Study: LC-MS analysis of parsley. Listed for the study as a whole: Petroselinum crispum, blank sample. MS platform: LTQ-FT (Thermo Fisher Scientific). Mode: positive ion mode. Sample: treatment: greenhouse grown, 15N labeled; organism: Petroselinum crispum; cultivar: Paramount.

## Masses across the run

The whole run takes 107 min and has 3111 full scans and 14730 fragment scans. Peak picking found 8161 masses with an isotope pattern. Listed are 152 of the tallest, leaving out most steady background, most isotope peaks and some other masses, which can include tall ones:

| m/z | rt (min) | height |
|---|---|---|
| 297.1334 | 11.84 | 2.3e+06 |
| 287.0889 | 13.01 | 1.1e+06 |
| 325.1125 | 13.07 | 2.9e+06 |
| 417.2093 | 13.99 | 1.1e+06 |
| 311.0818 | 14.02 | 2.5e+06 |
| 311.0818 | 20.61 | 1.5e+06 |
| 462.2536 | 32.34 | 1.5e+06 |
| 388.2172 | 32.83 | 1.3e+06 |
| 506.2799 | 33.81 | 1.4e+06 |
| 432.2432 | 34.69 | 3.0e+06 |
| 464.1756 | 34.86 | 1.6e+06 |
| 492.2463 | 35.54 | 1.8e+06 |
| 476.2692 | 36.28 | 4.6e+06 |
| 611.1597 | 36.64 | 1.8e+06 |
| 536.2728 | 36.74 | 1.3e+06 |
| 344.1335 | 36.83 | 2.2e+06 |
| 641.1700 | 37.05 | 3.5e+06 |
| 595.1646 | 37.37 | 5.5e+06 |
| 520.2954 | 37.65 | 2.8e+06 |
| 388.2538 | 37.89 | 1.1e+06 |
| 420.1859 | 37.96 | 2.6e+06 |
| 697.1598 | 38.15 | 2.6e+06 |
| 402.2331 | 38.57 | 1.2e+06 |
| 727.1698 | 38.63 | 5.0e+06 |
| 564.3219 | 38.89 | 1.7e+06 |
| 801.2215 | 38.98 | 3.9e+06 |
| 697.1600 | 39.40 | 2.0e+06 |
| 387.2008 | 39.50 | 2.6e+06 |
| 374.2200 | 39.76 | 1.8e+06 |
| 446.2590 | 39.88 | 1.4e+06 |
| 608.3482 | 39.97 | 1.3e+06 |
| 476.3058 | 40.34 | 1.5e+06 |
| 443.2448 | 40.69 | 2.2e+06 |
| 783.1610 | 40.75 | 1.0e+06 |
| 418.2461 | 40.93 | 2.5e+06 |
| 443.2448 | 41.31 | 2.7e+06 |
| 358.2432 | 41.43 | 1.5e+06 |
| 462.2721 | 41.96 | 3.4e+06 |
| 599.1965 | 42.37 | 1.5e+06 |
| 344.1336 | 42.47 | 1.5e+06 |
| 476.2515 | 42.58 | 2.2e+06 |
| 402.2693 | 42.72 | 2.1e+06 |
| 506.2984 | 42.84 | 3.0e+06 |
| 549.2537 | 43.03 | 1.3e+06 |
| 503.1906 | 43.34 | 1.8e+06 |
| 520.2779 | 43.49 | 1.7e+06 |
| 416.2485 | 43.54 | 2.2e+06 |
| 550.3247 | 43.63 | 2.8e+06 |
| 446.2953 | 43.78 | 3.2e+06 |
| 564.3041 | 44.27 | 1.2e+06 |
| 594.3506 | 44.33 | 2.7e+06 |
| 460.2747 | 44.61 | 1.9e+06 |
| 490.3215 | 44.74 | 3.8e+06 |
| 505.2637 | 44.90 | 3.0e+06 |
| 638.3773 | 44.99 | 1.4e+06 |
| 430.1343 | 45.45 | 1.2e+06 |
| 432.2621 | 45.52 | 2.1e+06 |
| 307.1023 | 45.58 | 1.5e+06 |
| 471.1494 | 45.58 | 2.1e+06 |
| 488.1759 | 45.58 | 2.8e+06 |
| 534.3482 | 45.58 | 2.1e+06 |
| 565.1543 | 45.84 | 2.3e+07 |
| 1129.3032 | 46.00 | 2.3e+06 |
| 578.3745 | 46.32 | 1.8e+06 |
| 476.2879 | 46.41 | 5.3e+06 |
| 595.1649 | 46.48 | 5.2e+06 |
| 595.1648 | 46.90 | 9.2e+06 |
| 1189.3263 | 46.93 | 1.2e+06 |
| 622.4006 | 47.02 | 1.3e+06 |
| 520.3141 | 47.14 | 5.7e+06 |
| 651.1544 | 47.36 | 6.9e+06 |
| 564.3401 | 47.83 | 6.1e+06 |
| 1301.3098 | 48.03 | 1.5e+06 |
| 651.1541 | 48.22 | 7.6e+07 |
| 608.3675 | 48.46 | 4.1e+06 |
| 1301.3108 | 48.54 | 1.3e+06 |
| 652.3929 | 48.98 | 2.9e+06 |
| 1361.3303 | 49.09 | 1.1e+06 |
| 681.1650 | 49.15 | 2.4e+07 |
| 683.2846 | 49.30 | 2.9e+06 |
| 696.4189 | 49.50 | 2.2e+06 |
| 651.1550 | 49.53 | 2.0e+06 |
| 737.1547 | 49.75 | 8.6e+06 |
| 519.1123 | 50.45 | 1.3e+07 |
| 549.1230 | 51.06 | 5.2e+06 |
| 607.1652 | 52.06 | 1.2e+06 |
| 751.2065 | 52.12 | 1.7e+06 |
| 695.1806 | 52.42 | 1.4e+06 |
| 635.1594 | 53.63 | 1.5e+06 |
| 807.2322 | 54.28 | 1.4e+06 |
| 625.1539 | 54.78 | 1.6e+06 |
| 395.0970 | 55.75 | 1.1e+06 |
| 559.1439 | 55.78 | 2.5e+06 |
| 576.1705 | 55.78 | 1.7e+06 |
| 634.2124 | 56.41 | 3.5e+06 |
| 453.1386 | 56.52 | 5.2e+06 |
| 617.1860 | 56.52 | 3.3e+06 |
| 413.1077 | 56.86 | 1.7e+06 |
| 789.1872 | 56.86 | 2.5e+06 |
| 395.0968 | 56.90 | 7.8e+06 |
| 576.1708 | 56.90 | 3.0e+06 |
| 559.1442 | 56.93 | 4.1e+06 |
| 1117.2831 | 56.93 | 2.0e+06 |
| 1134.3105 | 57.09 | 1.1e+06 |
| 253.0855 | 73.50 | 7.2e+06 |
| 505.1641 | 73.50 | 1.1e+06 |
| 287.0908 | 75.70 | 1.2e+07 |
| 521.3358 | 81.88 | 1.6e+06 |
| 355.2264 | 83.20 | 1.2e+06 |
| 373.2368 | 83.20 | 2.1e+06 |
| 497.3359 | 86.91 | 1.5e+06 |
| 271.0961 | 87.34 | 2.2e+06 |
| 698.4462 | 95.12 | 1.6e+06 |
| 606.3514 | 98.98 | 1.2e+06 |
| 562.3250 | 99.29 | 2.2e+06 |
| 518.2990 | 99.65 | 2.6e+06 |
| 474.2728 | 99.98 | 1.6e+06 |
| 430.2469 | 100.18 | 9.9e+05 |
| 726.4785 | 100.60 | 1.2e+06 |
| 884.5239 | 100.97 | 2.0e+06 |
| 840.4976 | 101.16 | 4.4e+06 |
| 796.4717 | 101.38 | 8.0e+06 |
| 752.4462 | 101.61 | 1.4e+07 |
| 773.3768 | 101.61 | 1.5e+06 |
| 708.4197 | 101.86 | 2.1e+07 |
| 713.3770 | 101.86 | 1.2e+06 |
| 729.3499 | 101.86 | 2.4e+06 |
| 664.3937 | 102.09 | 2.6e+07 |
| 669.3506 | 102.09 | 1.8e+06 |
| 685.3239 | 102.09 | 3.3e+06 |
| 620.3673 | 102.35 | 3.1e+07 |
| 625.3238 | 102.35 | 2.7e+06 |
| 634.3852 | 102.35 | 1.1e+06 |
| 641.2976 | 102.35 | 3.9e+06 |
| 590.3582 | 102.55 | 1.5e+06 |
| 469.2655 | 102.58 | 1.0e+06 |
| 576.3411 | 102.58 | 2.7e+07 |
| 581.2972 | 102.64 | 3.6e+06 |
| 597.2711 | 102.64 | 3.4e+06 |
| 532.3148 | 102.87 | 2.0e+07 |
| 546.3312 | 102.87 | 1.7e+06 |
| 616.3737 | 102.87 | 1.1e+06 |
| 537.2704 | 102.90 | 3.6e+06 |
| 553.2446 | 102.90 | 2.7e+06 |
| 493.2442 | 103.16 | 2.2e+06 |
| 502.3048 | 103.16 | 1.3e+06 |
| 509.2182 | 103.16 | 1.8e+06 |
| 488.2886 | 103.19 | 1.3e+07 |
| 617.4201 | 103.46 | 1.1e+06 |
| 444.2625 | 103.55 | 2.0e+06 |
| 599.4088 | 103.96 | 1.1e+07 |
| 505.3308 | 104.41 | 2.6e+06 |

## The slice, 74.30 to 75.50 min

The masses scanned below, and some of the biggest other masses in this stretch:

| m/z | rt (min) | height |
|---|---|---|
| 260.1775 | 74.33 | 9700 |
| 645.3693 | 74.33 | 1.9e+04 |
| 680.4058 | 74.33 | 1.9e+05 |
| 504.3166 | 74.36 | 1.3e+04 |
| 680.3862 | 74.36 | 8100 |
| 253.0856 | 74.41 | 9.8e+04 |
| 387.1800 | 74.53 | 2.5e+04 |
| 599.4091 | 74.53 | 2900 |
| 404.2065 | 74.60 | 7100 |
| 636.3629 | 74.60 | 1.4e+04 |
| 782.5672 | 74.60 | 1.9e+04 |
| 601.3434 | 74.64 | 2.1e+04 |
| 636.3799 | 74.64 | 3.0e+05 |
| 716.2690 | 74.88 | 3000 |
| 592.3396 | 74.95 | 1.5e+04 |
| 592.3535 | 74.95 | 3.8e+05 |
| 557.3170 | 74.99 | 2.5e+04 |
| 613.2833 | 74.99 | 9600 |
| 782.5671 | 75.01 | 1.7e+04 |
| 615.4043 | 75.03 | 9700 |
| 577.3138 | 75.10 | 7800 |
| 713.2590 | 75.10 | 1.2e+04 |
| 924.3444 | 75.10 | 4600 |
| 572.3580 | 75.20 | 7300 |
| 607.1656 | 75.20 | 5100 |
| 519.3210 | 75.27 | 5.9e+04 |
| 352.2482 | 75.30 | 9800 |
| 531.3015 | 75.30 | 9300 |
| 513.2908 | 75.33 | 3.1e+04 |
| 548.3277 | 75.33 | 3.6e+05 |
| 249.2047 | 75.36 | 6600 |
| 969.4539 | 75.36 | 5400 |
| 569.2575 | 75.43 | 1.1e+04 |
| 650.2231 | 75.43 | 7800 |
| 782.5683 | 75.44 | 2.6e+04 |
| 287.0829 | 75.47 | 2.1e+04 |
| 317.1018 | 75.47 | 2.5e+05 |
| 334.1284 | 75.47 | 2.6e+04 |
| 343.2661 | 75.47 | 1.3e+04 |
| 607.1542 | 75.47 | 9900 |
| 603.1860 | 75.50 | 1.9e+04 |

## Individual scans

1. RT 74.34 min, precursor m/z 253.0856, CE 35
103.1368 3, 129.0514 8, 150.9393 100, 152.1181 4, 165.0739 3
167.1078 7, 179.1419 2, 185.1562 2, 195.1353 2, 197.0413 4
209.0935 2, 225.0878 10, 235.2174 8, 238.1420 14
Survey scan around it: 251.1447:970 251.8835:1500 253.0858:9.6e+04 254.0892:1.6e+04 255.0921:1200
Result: Tentative composition C16H13O3+. This scan alone may not settle the call. Some main peaks are unassigned, so the spectrum may be mixed.

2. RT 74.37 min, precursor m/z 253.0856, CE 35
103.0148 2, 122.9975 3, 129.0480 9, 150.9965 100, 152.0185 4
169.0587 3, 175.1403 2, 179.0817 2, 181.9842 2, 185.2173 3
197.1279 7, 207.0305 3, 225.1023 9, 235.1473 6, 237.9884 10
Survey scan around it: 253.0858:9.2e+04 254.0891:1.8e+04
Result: Tentative composition C16H13O3+. This scan alone may not settle the call. Some main peaks are unassigned, so the spectrum may be mixed.

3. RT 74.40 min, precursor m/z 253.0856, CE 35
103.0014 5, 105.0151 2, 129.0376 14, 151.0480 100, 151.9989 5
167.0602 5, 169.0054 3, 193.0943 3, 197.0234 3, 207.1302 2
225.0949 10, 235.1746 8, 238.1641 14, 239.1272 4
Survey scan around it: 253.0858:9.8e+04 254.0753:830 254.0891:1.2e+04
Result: Tentative composition C16H13O3+. This scan alone may not settle the call. Some main peaks are unassigned, so the spectrum may be mixed.

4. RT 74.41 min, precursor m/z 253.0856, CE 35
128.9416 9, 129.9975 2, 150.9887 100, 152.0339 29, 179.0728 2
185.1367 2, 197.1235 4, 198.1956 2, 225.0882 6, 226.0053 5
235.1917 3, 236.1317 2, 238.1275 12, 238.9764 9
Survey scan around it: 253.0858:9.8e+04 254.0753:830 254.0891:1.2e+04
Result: Tentative composition C16H13O3+. This scan alone may not settle the call.

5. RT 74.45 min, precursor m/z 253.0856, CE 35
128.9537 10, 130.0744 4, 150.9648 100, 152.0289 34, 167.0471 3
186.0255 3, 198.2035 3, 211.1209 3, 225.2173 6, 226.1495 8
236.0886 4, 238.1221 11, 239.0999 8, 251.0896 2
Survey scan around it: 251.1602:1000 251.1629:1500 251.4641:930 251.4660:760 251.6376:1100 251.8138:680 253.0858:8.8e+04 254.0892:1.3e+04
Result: Tentative composition C16H13O3+. This scan alone may not settle the call.

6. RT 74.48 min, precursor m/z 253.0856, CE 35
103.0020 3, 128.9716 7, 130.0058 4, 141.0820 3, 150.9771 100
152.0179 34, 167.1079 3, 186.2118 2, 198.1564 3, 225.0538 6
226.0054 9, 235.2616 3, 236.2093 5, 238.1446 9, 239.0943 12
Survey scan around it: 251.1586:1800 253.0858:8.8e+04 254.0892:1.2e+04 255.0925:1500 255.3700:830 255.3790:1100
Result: Tentative composition C16H13O3+. This scan alone may not settle the call.

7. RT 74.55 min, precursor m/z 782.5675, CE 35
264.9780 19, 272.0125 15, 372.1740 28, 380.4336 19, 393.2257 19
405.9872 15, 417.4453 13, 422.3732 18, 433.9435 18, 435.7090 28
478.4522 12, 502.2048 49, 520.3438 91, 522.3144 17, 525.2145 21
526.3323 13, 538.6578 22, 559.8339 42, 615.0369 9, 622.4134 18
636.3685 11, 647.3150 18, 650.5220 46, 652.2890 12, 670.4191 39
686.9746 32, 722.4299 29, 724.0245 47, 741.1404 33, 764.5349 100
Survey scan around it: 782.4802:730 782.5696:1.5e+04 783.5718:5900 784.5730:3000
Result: Tentative composition C44H81NO8P+. This scan alone may not settle the call. Some main peaks are unassigned, so the spectrum may be mixed.

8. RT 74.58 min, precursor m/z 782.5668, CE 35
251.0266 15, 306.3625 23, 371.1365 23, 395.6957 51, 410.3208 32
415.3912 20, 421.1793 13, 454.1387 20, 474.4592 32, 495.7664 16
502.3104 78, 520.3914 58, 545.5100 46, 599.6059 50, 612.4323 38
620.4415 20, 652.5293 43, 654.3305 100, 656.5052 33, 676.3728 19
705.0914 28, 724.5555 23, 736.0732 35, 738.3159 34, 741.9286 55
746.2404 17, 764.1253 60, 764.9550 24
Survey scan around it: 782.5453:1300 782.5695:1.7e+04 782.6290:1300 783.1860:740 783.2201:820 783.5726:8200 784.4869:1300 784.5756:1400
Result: Tentative composition C44H81NO8P+. This scan alone may not settle the call. Some main peaks are unassigned, so the spectrum may be mixed.

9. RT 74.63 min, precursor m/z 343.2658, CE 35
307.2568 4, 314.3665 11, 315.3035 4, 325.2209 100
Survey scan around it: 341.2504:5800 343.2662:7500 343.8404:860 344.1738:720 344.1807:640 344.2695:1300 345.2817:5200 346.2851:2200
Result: Tentative composition C20H39O2S+. This scan alone may not settle the call. Some main peaks are unassigned, so the spectrum may be mixed.

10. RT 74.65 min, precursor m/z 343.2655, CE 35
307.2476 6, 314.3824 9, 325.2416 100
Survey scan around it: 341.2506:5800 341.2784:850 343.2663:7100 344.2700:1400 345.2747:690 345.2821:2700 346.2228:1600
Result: Tentative composition C20H39O2S+. This scan alone may not settle the call. Some main peaks are unassigned, so the spectrum may be mixed.

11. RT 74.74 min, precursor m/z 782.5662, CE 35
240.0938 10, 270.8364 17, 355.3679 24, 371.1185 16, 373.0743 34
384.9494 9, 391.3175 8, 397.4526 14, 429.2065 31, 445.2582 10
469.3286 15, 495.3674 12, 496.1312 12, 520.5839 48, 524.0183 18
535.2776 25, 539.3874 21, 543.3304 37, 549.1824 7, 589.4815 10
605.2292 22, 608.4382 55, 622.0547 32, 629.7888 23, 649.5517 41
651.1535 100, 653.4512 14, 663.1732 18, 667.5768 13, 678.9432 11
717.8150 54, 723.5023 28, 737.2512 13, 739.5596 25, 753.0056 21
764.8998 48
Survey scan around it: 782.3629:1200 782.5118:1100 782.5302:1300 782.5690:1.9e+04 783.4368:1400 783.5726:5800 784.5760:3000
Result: Tentative composition C44H81NO8P+. This scan alone may not settle the call. Some main peaks are unassigned, so the spectrum may be mixed.

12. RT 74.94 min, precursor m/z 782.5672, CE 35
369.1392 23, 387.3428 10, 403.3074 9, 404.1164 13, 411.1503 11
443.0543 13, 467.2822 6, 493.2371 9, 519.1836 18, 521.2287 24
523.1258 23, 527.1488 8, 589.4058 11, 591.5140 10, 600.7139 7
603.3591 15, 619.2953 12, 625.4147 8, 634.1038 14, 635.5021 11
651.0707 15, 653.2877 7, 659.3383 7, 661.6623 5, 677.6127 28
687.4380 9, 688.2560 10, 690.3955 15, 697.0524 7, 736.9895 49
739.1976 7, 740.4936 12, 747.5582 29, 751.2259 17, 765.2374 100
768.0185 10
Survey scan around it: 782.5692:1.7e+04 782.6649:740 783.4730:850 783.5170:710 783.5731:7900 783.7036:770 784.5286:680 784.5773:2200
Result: Tentative composition C44H81NO8P+. This scan alone may not settle the call. Some main peaks are unassigned, so the spectrum may be mixed.

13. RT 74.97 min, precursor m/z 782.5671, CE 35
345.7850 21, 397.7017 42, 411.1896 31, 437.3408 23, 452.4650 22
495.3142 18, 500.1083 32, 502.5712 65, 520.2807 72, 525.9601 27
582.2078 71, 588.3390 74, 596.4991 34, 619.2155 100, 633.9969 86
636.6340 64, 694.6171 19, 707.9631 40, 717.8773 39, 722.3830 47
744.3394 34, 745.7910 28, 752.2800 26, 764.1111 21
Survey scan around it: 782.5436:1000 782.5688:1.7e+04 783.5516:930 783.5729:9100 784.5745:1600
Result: Tentative composition C44H81NO8P+. This scan alone may not settle the call. Some main peaks are unassigned, so the spectrum may be mixed.

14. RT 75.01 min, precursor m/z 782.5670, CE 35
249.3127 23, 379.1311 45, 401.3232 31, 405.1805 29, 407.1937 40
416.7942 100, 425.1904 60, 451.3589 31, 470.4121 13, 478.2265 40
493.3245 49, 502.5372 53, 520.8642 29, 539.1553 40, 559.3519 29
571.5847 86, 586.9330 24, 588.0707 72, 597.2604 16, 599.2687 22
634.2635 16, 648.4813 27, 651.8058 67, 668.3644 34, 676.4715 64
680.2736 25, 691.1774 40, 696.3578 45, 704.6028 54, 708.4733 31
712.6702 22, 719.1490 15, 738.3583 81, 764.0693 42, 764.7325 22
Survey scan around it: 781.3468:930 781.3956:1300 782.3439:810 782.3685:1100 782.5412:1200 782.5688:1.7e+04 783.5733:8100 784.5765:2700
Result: Tentative composition C44H81NO8P+. This scan alone may not settle the call. Some main peaks are unassigned, so the spectrum may be mixed.

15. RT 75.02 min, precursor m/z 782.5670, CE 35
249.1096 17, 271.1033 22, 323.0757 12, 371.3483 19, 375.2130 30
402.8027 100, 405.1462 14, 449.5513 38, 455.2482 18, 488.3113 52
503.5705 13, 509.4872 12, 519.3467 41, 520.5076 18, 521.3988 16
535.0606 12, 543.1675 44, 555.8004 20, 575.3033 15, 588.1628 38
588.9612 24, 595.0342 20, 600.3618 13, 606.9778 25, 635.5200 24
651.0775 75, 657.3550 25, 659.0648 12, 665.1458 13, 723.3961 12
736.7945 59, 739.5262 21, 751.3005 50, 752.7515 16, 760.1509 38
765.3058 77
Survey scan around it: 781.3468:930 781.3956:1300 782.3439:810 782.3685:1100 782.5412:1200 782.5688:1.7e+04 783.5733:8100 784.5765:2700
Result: Tentative composition C44H81NO8P+. This scan alone may not settle the call. Some main peaks are unassigned, so the spectrum may be mixed.

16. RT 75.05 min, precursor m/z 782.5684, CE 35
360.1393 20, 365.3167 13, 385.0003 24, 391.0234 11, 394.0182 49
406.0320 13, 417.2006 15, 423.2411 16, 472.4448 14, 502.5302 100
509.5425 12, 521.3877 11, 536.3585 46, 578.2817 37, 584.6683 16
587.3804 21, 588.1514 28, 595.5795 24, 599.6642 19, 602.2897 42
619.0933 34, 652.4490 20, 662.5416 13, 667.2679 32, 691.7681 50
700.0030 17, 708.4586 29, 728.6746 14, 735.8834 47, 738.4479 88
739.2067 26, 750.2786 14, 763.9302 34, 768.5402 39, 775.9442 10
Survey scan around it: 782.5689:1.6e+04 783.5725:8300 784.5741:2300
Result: Tentative composition C44H81NO8P+. This scan alone may not settle the call. Some main peaks are unassigned, so the spectrum may be mixed.

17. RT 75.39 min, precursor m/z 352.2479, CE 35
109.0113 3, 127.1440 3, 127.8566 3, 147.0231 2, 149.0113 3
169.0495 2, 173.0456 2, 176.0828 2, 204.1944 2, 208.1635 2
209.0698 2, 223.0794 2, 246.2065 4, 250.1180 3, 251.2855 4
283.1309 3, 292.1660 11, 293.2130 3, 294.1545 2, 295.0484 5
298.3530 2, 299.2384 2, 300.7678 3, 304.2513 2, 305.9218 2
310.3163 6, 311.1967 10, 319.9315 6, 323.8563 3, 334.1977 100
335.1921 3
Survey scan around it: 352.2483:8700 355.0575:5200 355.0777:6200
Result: Tentative composition C20H34NO4+. Some main peaks are unassigned, so the spectrum may be mixed.

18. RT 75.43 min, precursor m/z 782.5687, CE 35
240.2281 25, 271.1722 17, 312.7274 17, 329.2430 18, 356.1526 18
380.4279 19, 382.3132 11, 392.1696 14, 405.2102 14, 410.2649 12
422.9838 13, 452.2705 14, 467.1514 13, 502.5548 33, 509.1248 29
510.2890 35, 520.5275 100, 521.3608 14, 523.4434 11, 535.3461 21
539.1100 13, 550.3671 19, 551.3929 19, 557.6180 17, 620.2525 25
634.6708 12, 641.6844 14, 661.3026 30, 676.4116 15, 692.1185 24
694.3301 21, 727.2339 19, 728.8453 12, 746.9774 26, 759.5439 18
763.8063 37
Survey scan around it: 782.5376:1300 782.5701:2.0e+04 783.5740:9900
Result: Tentative composition C44H81NO8P+. Some main peaks are unassigned, so the spectrum may be mixed.

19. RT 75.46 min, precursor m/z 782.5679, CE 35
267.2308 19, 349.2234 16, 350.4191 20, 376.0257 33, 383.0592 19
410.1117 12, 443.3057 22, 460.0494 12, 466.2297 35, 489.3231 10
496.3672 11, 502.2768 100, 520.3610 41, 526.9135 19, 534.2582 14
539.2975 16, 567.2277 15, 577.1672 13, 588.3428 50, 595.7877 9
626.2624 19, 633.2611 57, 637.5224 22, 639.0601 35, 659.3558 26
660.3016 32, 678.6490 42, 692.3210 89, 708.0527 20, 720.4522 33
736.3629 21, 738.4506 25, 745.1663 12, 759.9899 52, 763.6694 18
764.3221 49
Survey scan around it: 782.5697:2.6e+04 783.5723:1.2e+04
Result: Tentative composition C44H81NO8P+. This scan alone may not settle the call. Some main peaks are unassigned, so the spectrum may be mixed.

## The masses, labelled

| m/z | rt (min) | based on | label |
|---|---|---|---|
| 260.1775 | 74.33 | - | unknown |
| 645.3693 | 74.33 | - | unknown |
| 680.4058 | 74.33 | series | likely an ethoxylated polymer, one of a series 44.026 Da apart in neutral mass |
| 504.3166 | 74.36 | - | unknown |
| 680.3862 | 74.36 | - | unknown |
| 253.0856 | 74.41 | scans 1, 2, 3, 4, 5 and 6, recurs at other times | tentatively C16H13O3+ (the spectrum may be mixed) (perhaps background, or a peak's tail) |
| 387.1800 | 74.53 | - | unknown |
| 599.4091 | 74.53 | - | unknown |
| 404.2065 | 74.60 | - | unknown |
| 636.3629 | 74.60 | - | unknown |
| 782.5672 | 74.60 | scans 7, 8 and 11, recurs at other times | tentatively C44H81NO8P+ (the spectrum may be mixed) (perhaps background, or a peak's tail) |
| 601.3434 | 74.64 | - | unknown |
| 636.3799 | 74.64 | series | likely an ethoxylated polymer, one of a series 44.026 Da apart in neutral mass |
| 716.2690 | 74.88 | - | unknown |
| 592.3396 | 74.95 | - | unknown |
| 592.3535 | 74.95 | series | likely an ethoxylated polymer, one of a series 44.026 Da apart in neutral mass |
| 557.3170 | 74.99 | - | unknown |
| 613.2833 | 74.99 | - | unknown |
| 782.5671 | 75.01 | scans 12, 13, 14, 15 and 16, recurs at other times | tentatively C44H81NO8P+ (the spectrum may be mixed) (perhaps background, or a peak's tail) |
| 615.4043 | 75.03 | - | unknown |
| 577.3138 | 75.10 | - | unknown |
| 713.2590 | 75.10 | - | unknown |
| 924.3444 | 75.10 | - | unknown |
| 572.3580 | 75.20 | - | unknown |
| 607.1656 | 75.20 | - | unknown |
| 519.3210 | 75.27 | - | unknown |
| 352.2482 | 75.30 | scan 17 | tentatively C20H34NO4+ (the spectrum may be mixed) |
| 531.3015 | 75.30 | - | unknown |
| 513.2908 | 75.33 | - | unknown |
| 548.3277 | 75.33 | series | likely an ethoxylated polymer, one of a series 44.026 Da apart in neutral mass |
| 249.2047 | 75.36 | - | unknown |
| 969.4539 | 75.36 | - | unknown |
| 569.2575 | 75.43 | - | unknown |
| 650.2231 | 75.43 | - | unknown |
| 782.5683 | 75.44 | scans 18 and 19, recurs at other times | tentatively C44H81NO8P+ (the spectrum may be mixed) (perhaps background, or a peak's tail) |
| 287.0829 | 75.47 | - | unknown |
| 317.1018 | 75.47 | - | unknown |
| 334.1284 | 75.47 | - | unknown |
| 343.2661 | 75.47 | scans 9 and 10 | tentatively C20H39O2S+ (the spectrum may be mixed) |
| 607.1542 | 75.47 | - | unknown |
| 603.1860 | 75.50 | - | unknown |